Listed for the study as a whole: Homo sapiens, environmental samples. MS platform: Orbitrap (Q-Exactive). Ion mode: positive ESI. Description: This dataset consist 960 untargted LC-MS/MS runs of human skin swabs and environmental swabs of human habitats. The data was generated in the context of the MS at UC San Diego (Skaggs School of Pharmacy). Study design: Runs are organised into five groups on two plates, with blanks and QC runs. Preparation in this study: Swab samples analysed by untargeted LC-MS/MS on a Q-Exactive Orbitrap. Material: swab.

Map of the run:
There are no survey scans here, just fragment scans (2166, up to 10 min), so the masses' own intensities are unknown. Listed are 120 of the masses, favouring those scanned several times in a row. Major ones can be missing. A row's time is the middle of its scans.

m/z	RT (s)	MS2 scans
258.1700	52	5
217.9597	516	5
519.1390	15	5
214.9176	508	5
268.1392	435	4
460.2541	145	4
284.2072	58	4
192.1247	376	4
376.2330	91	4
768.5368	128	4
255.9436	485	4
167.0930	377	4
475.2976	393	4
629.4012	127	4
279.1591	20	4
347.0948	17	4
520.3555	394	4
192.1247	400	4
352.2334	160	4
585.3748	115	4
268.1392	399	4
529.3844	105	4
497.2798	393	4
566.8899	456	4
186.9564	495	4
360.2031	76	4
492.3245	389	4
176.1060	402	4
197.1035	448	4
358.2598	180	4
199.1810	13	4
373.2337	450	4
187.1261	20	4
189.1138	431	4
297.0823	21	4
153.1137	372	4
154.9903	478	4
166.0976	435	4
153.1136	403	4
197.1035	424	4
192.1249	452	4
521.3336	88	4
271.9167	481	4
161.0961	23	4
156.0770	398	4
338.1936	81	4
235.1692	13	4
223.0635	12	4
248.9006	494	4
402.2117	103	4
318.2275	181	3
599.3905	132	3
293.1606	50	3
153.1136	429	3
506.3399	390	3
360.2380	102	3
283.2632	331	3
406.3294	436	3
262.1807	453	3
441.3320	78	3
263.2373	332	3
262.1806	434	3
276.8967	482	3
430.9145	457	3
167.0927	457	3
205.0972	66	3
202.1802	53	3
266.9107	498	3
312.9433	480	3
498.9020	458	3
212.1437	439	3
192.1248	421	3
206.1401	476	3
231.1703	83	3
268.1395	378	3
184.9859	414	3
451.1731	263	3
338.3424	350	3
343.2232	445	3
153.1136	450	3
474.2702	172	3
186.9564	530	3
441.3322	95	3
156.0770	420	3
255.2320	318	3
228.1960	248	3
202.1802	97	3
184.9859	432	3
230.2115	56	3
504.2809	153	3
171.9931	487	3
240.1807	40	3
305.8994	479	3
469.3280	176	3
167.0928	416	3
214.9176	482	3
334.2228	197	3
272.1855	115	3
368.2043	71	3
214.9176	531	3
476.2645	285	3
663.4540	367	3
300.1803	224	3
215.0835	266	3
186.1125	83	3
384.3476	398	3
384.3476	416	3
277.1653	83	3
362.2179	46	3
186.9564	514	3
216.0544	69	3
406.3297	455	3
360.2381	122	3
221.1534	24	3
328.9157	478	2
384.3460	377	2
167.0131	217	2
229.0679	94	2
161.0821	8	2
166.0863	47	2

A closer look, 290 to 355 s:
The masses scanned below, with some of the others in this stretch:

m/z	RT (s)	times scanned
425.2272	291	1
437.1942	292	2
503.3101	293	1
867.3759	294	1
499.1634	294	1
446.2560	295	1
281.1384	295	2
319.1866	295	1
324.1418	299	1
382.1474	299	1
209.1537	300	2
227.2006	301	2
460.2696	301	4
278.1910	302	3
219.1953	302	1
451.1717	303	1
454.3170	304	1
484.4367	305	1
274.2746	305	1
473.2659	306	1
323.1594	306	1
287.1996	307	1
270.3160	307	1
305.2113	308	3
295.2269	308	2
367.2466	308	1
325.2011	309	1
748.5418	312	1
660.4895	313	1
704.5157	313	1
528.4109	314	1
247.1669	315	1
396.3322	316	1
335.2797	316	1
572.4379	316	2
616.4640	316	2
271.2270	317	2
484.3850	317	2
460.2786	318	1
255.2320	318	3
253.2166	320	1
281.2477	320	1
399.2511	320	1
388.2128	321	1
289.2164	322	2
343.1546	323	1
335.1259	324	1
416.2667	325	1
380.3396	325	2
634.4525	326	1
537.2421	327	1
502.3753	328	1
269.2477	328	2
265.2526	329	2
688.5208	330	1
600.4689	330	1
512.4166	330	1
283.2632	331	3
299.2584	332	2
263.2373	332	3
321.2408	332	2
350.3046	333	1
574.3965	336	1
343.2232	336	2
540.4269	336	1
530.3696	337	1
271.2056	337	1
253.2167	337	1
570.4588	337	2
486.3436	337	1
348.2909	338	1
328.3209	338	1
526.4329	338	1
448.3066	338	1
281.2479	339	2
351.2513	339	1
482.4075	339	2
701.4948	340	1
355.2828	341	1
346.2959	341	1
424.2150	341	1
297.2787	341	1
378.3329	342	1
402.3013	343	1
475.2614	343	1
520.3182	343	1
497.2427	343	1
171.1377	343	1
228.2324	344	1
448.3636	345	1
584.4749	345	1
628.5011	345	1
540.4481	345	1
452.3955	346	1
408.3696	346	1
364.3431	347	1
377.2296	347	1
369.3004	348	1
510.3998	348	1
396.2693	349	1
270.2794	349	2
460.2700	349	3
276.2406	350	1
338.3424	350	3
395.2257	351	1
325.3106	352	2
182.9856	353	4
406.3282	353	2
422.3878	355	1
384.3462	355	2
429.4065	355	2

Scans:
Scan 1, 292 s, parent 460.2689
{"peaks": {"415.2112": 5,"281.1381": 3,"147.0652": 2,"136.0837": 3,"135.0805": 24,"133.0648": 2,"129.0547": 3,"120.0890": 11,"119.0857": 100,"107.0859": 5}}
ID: Tentative composition C26H38NO6+. A better scan would help confirm this. Confidence 0.85.
Peaks:
415.2112 C24H31O6+ (loss of C2H7N)
135.0805 C9H11O+
119.0857 C9H11+
107.0859 C8H11+

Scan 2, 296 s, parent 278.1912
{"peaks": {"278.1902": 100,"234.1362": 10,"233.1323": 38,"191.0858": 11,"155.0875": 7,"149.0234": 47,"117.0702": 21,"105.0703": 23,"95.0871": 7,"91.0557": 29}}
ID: Tentative composition C20H24N+. A better scan would help confirm this.

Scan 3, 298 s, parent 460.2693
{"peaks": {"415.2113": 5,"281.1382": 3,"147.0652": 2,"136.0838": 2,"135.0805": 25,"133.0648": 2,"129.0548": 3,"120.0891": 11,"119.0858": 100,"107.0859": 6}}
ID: Tentative composition C26H38NO6+. A better scan would help confirm this. Confidence 0.86.
Peaks:
415.2113 C24H31O6+ (loss of C2H7N)
135.0805 C9H11O+
119.0858 C9H11+
107.0859 C8H11+

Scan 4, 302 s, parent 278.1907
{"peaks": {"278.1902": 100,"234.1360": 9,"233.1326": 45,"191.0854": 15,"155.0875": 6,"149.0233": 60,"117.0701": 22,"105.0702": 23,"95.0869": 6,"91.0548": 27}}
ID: Composition C20H24N+; not identified further. Confidence 1.00. Class: Dibenzocycloheptenes.
Peaks:
278.1902 C20H24N+ (precursor)
233.1326 C18H17+ (loss of C2H7N)
191.0854 C15H11+ (loss of C5H13N)
117.0701 C9H9+
105.0702 C8H9+
91.0548 C7H7+

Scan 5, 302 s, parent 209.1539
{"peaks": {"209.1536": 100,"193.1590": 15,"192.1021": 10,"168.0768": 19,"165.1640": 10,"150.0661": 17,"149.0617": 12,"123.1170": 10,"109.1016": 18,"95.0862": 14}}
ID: Composition C13H21O2+; not identified further.

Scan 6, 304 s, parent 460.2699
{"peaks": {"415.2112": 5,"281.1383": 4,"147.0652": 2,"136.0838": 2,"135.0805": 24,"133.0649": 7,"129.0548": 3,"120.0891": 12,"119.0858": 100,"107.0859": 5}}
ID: Tentative composition C26H38NO6+. A better scan would help confirm this. Confidence 0.86.
Peaks:
415.2112 C24H31O6+ (loss of C2H7N)
281.1383 C15H21O5+
135.0805 C9H11O+
133.0649 C9H9O+
119.0858 C9H11+
107.0859 C8H11+

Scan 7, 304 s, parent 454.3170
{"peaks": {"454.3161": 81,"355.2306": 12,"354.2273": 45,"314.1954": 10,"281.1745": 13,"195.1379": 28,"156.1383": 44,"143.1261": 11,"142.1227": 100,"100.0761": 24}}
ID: Likely formula C25H43NO6 ([M+H]+, ion C25H44NO6+). Confidence 0.77.
Peaks:
454.3161 C25H44NO6+ (precursor)
354.2273 C19H32NO5+
281.1745 C16H25O4+
195.1379 C12H19O2+
156.1383 C9H18NO+
142.1227 C8H16NO+
100.0761 C5H10NO+

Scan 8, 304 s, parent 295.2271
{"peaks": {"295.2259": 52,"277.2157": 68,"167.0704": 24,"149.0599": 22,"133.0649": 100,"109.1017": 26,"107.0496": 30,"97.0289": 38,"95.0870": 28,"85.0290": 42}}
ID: Composition C18H31O3+; not identified further.

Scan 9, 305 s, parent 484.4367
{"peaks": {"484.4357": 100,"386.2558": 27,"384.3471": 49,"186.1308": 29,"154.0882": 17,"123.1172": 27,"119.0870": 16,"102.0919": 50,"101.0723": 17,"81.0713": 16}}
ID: Composition C29H58NO4+; not identified further. A better scan would help confirm this.

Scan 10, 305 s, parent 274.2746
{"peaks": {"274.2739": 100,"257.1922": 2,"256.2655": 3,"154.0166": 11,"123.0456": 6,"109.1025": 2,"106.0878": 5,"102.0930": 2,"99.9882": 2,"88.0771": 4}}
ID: Likely formula C16H32O2 ([M+NH4]+, ion C16H36NO2+).

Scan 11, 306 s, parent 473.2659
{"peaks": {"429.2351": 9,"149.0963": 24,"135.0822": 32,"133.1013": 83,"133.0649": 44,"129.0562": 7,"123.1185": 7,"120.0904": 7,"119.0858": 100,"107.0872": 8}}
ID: By mass alone: 149.0963 C10H13O+, 133.1013 C10H13+, 119.0858 C9H11+. No formula scored well. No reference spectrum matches.

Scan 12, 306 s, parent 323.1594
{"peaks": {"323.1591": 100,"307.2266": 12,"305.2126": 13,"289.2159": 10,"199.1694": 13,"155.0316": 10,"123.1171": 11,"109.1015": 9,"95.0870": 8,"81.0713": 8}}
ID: By mass alone: 109.1015 C8H13+. No formula scored well. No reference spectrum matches.

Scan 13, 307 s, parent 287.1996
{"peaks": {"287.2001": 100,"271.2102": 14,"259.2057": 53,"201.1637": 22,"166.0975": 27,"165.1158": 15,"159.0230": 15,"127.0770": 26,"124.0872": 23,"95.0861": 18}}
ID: Tentative composition C19H27O2+. A better scan would help confirm this.

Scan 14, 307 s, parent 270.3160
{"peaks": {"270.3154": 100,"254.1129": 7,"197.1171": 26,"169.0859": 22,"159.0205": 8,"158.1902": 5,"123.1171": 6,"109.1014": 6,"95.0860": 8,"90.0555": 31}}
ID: Composition C18H40N+; not identified further. A better scan would help confirm this.

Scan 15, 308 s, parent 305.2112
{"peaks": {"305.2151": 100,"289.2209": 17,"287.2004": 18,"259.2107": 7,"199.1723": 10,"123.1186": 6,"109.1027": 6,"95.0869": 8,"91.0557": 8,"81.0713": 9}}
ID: Precursor loses H2O to 287.2004. No formula scored well. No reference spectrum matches.

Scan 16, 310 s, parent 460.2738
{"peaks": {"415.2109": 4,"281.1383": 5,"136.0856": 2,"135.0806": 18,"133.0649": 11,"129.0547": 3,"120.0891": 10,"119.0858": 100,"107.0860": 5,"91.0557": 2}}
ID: By mass alone: 135.0806 C9H11O+, 119.0858 C9H11+. No formula scored well. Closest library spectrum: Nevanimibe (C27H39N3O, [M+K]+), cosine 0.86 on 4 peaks; too weak to name it.

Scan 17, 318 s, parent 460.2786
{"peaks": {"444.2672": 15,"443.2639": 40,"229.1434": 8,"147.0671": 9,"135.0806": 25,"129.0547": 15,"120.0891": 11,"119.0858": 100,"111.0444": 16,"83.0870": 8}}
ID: By mass alone: 147.0671 C7H7N4+, 135.0806 C9H11O+, 129.0547 C6H9O3+, 119.0858 C9H11+, 111.0444 C6H7O2+. No formula scored well. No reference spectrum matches.

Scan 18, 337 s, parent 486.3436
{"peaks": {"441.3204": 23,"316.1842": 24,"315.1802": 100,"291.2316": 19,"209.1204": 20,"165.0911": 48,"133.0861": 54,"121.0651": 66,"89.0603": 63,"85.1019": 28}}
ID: Likely formula C26H44O7 ([M+NH4]+, ion C26H48NO7+). Confidence 0.75.
Structure candidates for C26H44O7 [M+NH4]+, most likely first:
CCCCCCCCCc1ccc(OCCOCCOCCOCCOCCC(=O)O)cc1 13%
not listed 87%
Peaks:
441.3204 C25H45O6+ (loss of CH3NO)
315.1802 C16H27O6+
291.2316 C19H31O2+
209.1204 C15H15N+•
165.0911 C10H13O2+
121.0651 C8H9O+
85.1019 C6H13+

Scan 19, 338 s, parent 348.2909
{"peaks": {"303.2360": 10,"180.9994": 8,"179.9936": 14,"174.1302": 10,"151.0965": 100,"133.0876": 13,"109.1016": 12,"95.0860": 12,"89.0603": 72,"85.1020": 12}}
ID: By mass alone: 109.1016 C8H13+, 95.0860 C7H11+, 89.0603 C4H9O2+. Possible markers: 89.0603 (polyethylene glycol unit). No formula scored well. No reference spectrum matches.

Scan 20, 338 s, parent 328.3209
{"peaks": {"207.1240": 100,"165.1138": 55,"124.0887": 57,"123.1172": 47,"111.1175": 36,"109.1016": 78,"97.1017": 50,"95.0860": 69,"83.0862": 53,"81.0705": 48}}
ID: Tentative composition C20H42NO2+.

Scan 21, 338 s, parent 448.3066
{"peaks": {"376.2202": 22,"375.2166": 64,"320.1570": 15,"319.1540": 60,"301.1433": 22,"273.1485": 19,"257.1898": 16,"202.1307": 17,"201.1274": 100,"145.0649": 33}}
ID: Tentative formulas, best first: C26H42NO5+, score 0.81. If C26H42NO5+: fragments: 375.2166 C22H31O5+, 319.1540 C18H23O5+, 273.1485 C17H21O3+, 257.1898 C18H25O+, 201.1274 C14H17O+, 145.0649 C10H9O+. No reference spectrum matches.

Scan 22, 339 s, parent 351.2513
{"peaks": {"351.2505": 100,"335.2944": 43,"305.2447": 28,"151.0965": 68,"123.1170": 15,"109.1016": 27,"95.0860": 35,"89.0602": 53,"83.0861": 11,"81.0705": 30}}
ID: Likely formula C19H36O4 ([M+Na]+, ion C19H36NaO4+). Confidence 0.84.
Peaks:
351.2505 C19H36NaO4+ (precursor)
305.2447 C18H34NaO2+ (loss of CH2O2)
151.0965 C6H15O4+
109.1016 C8H13+
95.0860 C7H11+
83.0861 C6H11+
81.0705 C6H9+

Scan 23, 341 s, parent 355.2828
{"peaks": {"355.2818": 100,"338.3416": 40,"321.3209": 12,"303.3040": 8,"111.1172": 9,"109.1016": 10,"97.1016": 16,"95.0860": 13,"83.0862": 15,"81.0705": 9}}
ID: Tentative composition C19H40NaO4+. A better scan would help confirm this. Confidence 0.75.
Peaks:
355.2818 C19H40NaO4+ (precursor)
111.1172 C8H15+
109.1016 C8H13+
97.1016 C7H13+
95.0860 C7H11+
83.0862 C6H11+
81.0705 C6H9+

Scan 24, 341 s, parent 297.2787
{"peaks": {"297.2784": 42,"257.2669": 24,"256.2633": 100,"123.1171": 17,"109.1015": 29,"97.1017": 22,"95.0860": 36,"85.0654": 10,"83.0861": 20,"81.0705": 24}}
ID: Likely formula C19H36O2 ([M+H]+, ion C19H37O2+). Confidence 0.85.
Peaks:
297.2784 C19H37O2+ (precursor)
109.1015 C8H13+
97.1017 C7H13+
95.0860 C7H11+
85.0654 C5H9O+
83.0861 C6H11+
81.0705 C6H9+

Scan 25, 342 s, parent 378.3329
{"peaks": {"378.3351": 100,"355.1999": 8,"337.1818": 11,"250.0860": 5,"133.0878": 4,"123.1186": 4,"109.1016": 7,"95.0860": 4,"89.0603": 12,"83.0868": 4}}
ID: Tentative composition C22H45NNaO2+. Another ion of the same compound would help confirm this.

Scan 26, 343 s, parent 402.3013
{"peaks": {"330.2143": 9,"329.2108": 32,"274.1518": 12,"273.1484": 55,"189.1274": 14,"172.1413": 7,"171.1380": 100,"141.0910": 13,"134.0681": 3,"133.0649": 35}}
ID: Tentative formulas, best first: C25H40NO3+, score 0.77. If right, neutral C25H39NO3, [M+H]+. If C25H40NO3+: fragment formulas: 329.2108 C21H29O3+, 273.1484 C17H21O3+, 189.1274 C13H17O+, 171.1380 C10H19O2+, 141.0910 C8H13O2+, 133.0649 C9H9O+. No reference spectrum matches.

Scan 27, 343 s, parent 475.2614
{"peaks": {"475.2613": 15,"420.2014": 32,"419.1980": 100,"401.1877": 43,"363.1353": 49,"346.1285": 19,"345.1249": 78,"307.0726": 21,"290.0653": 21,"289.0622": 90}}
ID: Tentative formulas, best first: C27H40O5P+, score 0.23. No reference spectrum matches.

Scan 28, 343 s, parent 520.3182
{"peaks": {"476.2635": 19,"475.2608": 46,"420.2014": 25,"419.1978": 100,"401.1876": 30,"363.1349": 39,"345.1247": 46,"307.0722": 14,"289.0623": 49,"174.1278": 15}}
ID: Precursor loses C2H7N to 475.2608. By mass alone: 174.1278 C12H16N+. No formula scored well. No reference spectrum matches.

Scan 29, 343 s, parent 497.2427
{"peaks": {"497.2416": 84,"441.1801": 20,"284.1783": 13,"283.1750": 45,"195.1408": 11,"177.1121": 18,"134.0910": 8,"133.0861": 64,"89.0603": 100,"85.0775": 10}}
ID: Precursor loses C4H8 to 441.1801. By mass alone: 133.0861 C6H13O3+, 89.0603 C4H9O2+. Possible markers: 133.0861 (polyethylene glycol unit), 89.0603 (polyethylene glycol unit). No formula scored well. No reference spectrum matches.

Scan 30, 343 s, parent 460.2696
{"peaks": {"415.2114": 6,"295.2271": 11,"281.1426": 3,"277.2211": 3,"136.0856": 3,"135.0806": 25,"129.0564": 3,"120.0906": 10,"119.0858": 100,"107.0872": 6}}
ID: Tentative composition C26H38NO6+. A better scan would help confirm this. Confidence 0.79.
Peaks:
415.2114 C24H31O6+ (loss of C2H7N)
295.2271 C18H31O3+
135.0806 C9H11O+
119.0858 C9H11+

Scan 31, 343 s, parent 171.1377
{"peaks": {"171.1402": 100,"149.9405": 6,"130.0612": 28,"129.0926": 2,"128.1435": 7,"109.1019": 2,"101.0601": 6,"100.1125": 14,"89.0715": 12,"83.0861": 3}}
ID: By mass alone: 109.1019 C8H13+, 101.0601 C5H9O2+, 100.1125 C6H14N+, 83.0861 C6H11+. No formula scored well. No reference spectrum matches.

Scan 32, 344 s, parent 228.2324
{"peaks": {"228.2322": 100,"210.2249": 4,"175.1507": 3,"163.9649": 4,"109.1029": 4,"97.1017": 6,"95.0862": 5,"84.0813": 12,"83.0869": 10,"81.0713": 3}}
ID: Composition C14H30NO+; not identified further. A better scan would help confirm this.

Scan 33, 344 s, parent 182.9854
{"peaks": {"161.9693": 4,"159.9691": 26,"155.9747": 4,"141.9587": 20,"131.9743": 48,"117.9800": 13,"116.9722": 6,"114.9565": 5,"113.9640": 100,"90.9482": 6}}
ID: Reads as inorganic or metal-containing ion. Confidence 0.80.

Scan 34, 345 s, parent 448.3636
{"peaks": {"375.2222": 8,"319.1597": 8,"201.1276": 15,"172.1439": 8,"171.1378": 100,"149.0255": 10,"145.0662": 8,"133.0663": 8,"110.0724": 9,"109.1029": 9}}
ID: Tentative composition C24H50NO6+. Confidence 0.51.
Structure candidates for C24H46O6 [M+NH4]+, most likely first:
2-[2-(2-octanoyloxyethoxy)ethoxy]ethyl decanoate, CCCCCCCCCC(=O)OCCOCCOCCOC(=O)CCCCCCC 34%
not listed 66%
Peaks:
201.1276 C14H17O+
171.1378 C10H19O2+

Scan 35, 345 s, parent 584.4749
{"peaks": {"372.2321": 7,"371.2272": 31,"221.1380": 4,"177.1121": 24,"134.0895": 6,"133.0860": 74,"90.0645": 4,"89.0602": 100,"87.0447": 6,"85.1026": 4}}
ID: [M+NH4]+ of C30H62O9; a weak lead is CCCCCCCCCCCCCCOCCOCCOCCOCCOCCOCCOCCOCCO or something close to it. Confidence 0.59. Class: Organooxygen compounds.
Peaks:
371.2272 C16H35O9+
221.1380 C10H21O5+
177.1121 C8H17O4+
133.0860 C6H13O3+
89.0602 C4H9O2+
87.0447 C4H7O2+

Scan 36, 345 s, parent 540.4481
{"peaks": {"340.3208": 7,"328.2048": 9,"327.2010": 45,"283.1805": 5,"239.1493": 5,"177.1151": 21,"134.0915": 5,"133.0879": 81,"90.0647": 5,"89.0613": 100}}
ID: Composition C28H62NO8+; not identified further. Confidence 0.97. Class: Organooxygen compounds. A better scan would help confirm this.
Peaks:
327.2010 C14H31O8+
239.1493 C10H23O6+

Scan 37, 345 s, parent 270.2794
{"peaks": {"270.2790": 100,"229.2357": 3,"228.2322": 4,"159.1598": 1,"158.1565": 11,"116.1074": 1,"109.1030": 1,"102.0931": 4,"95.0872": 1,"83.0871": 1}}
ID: Composition C17H36NO+; not identified further. A better scan would help confirm this.

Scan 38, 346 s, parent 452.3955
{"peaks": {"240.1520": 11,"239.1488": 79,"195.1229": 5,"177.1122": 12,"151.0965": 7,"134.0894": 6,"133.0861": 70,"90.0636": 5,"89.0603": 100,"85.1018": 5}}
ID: Likely CCCCCCCCCCCCCCOCCOCCOCCOCCOCCO or a close isomer (C24H50O6, [M+NH4]+). Confidence 0.74. Class: Organooxygen compounds.
Peaks:
239.1488 C10H23O6+
195.1229 C8H19O5+
151.0965 C6H15O4+
85.1018 C6H13+

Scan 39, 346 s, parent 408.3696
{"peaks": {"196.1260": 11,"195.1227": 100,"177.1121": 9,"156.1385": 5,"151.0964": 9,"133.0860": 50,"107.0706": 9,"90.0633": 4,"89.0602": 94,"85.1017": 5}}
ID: [M+NH4]+ of C22H46O5; a weak lead is 2-[2-[2-(2-tetradecoxyethoxy)ethoxy]ethoxy]ethanol, CCCCCCCCCCCCCCOCCOCCOCCOCCO or something close to it. Confidence 0.68. Class: Organooxygen compounds.
Peaks:
195.1227 C8H19O5+
156.1385 C9H18NO+
151.0964 C6H15O4+
107.0706 C4H11O3+
85.1017 C6H13+

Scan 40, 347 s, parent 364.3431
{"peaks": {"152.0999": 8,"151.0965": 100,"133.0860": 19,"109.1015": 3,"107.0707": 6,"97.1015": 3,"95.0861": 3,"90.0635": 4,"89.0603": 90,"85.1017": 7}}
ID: [M+NH4]+ of C20H42O4; a weak lead is 2-[2-(2-tetradecoxyethoxy)ethoxy]ethanol, CCCCCCCCCCCCCCOCCOCCOCCO or something close to it. Confidence 0.60. Class: Organooxygen compounds.
Peaks:
151.0965 C6H15O4+
107.0707 C4H11O3+
85.1017 C6H13+

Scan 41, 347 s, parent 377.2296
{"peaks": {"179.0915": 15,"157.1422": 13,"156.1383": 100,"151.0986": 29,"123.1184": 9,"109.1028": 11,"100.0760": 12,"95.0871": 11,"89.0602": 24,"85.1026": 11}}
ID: Tentative composition C20H34NaO5+. Another ion of the same compound would help confirm this. Much of the strong signal is not assigned to this ion.

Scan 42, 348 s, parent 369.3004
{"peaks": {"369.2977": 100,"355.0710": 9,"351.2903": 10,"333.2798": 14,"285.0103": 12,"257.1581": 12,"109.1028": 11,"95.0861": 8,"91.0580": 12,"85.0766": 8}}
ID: Precursor loses H2O to 351.2903, 2 H2O to 333.2798. By mass alone: 95.0861 C7H11+, 85.0766 C4H9N2+. No formula scored well. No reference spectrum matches.

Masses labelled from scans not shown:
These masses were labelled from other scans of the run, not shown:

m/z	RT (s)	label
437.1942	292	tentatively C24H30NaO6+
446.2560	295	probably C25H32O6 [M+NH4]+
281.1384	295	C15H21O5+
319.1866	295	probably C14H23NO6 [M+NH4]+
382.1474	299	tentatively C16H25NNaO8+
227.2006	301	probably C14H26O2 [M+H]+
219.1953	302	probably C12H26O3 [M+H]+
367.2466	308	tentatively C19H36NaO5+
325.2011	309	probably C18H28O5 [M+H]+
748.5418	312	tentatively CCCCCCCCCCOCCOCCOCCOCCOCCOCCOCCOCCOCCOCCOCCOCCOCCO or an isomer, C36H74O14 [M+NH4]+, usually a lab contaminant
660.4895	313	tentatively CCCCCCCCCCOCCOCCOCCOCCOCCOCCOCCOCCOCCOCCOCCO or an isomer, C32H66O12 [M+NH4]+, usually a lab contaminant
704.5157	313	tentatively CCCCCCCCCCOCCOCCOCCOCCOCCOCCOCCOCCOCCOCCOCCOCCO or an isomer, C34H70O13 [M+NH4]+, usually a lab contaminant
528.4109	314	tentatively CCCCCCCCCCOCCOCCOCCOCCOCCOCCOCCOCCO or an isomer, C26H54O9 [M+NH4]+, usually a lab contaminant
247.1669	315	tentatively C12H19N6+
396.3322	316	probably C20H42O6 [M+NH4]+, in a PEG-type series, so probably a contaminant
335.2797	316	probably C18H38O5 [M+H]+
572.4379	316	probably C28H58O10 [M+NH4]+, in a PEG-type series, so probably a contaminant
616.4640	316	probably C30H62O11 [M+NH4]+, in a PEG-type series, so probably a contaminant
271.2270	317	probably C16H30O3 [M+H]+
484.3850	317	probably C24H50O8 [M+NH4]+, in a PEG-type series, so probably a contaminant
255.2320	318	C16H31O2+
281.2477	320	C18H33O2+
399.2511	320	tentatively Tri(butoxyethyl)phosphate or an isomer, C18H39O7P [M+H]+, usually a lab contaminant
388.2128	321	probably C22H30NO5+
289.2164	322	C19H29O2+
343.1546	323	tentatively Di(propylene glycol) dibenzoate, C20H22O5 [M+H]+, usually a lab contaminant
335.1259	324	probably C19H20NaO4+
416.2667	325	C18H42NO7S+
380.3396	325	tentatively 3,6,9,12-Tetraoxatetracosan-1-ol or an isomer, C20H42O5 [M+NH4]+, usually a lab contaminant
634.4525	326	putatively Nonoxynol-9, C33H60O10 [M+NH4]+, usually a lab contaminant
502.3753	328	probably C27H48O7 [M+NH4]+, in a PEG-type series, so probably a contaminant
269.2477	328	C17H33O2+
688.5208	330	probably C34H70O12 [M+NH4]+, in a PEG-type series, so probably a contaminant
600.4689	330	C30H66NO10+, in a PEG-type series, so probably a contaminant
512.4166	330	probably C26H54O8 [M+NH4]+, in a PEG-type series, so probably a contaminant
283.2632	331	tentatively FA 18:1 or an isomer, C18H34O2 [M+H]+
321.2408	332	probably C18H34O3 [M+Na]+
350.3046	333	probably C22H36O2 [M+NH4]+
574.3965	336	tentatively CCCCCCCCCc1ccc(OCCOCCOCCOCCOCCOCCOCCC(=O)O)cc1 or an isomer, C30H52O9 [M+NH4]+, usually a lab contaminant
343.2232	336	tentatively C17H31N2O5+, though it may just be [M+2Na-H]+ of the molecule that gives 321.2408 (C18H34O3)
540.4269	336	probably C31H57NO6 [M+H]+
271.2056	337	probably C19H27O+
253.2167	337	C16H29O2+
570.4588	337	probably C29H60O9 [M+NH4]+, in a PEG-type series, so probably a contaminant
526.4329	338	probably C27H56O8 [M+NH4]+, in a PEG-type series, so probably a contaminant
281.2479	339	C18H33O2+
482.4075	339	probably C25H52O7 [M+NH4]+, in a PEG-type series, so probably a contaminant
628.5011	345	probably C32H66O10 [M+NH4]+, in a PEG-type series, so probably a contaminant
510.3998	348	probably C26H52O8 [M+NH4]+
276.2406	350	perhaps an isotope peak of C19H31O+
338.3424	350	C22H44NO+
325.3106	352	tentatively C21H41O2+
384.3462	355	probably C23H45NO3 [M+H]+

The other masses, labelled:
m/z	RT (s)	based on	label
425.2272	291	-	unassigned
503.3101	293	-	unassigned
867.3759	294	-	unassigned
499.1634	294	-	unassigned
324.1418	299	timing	probably [M+Na]+ of the molecule that gives 319.1866 (C14H23NO6)
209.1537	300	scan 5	probably C13H21O2+
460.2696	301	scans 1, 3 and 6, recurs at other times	tentatively C26H38NO6+ (perhaps background, or a peak's tail)
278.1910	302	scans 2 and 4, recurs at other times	tentatively C20H24N+ (perhaps background, or a peak's tail)
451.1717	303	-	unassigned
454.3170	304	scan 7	probably C25H43NO6 [M+H]+
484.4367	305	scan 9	probably C29H58NO4+
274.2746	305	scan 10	probably C16H32O2 [M+NH4]+
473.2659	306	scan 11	unassigned
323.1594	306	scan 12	unassigned
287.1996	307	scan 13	tentatively C19H27O2+
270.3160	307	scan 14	probably C18H40N+
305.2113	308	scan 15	unassigned
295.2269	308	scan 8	probably C18H31O3+
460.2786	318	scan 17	unassigned
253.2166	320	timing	probably [M+H-H2O]+ of the molecule that gives 271.2270 (C16H30O3)
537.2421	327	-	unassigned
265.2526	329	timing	probably [M+H-H2O]+ of the molecule that gives 283.2632 (tentatively FA 18:1 or an isomer)
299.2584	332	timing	probably [M+H]+ of the molecule that gives 321.2408 (C18H34O3)
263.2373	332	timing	probably [M+H-2H2O]+ of the molecule that gives 321.2408 (C18H34O3)
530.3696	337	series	probably an ethoxylated polymer, in a series 44.026 Da apart in neutral mass
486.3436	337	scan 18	probably C26H44O7 [M+NH4]+, in a PEG-type series, so probably a contaminant
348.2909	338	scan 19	unassigned
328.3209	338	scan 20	tentatively C20H42NO2+
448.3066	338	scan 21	unassigned
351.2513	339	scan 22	probably C19H36O4 [M+Na]+
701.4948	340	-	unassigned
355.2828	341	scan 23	tentatively C19H40NaO4+
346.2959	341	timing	probably [M+NH4]+ of the molecule that gives 351.2513 (C19H36O4)
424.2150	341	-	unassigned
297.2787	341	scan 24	probably C19H36O2 [M+H]+
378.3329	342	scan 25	tentatively C22H45NNaO2+
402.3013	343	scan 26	unassigned
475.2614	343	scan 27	unassigned
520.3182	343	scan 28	unassigned
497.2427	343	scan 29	unassigned
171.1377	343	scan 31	unassigned
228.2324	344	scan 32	probably C14H30NO+
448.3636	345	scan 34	tentatively C24H50NO6+
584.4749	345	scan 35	tentatively CCCCCCCCCCCCCCOCCOCCOCCOCCOCCOCCOCCOCCO or an isomer, C30H62O9 [M+NH4]+, usually a lab contaminant
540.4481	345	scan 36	probably C28H62NO8+, in a PEG-type series, so probably a contaminant
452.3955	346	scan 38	likely CCCCCCCCCCCCCCOCCOCCOCCOCCOCCO or an isomer, C24H50O6 [M+NH4]+, usually a lab contaminant
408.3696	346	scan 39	tentatively 2-[2-[2-(2-tetradecoxyethoxy)ethoxy]ethoxy]ethanol or an isomer, C22H46O5 [M+NH4]+, usually a lab contaminant
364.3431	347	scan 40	tentatively 2-[2-(2-tetradecoxyethoxy)ethoxy]ethanol or an isomer, C20H42O4 [M+NH4]+, usually a lab contaminant
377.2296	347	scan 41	tentatively C20H34NaO5+ (the spectrum may be mixed)
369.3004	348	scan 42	unassigned
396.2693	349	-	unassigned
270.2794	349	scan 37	probably C17H36NO+
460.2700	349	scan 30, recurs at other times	tentatively C26H38NO6+ (perhaps background, or a peak's tail)
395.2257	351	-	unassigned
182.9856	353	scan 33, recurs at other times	probably an inorganic or metal-containing ion (perhaps background, or a peak's tail)
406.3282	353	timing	probably [M+Na]+ of the molecule that gives 384.3462 (C23H45NO3)
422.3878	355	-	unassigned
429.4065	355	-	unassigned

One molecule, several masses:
- At 295 s, 2 masses probably come from one molecule, C14H23NO6: 319.1866 [M+NH4]+ and 324.1418 [M+Na]+.
- At 317 s, 2 masses probably come from one molecule, C16H30O3: 271.2270 [M+H]+ and 253.2166 [M+H-H2O]+.
- At 331 s, 2 masses probably come from one molecule, tentatively FA 18:1 or an isomer (C18H34O2): 283.2632 [M+H]+ and 265.2526 [M+H-H2O]+.
- At 332 s, 3 masses probably come from one molecule, C18H34O3: 321.2408 [M+Na]+, 299.2584 [M+H]+ and 263.2373 [M+H-2H2O]+.
- At 339 s, 2 masses probably come from one molecule, C19H36O4: 351.2513 [M+Na]+ and 346.2959 [M+NH4]+.
- At 355 s, 2 masses probably come from one molecule, C23H45NO3: 384.3462 [M+H]+ and 406.3282 [M+Na]+.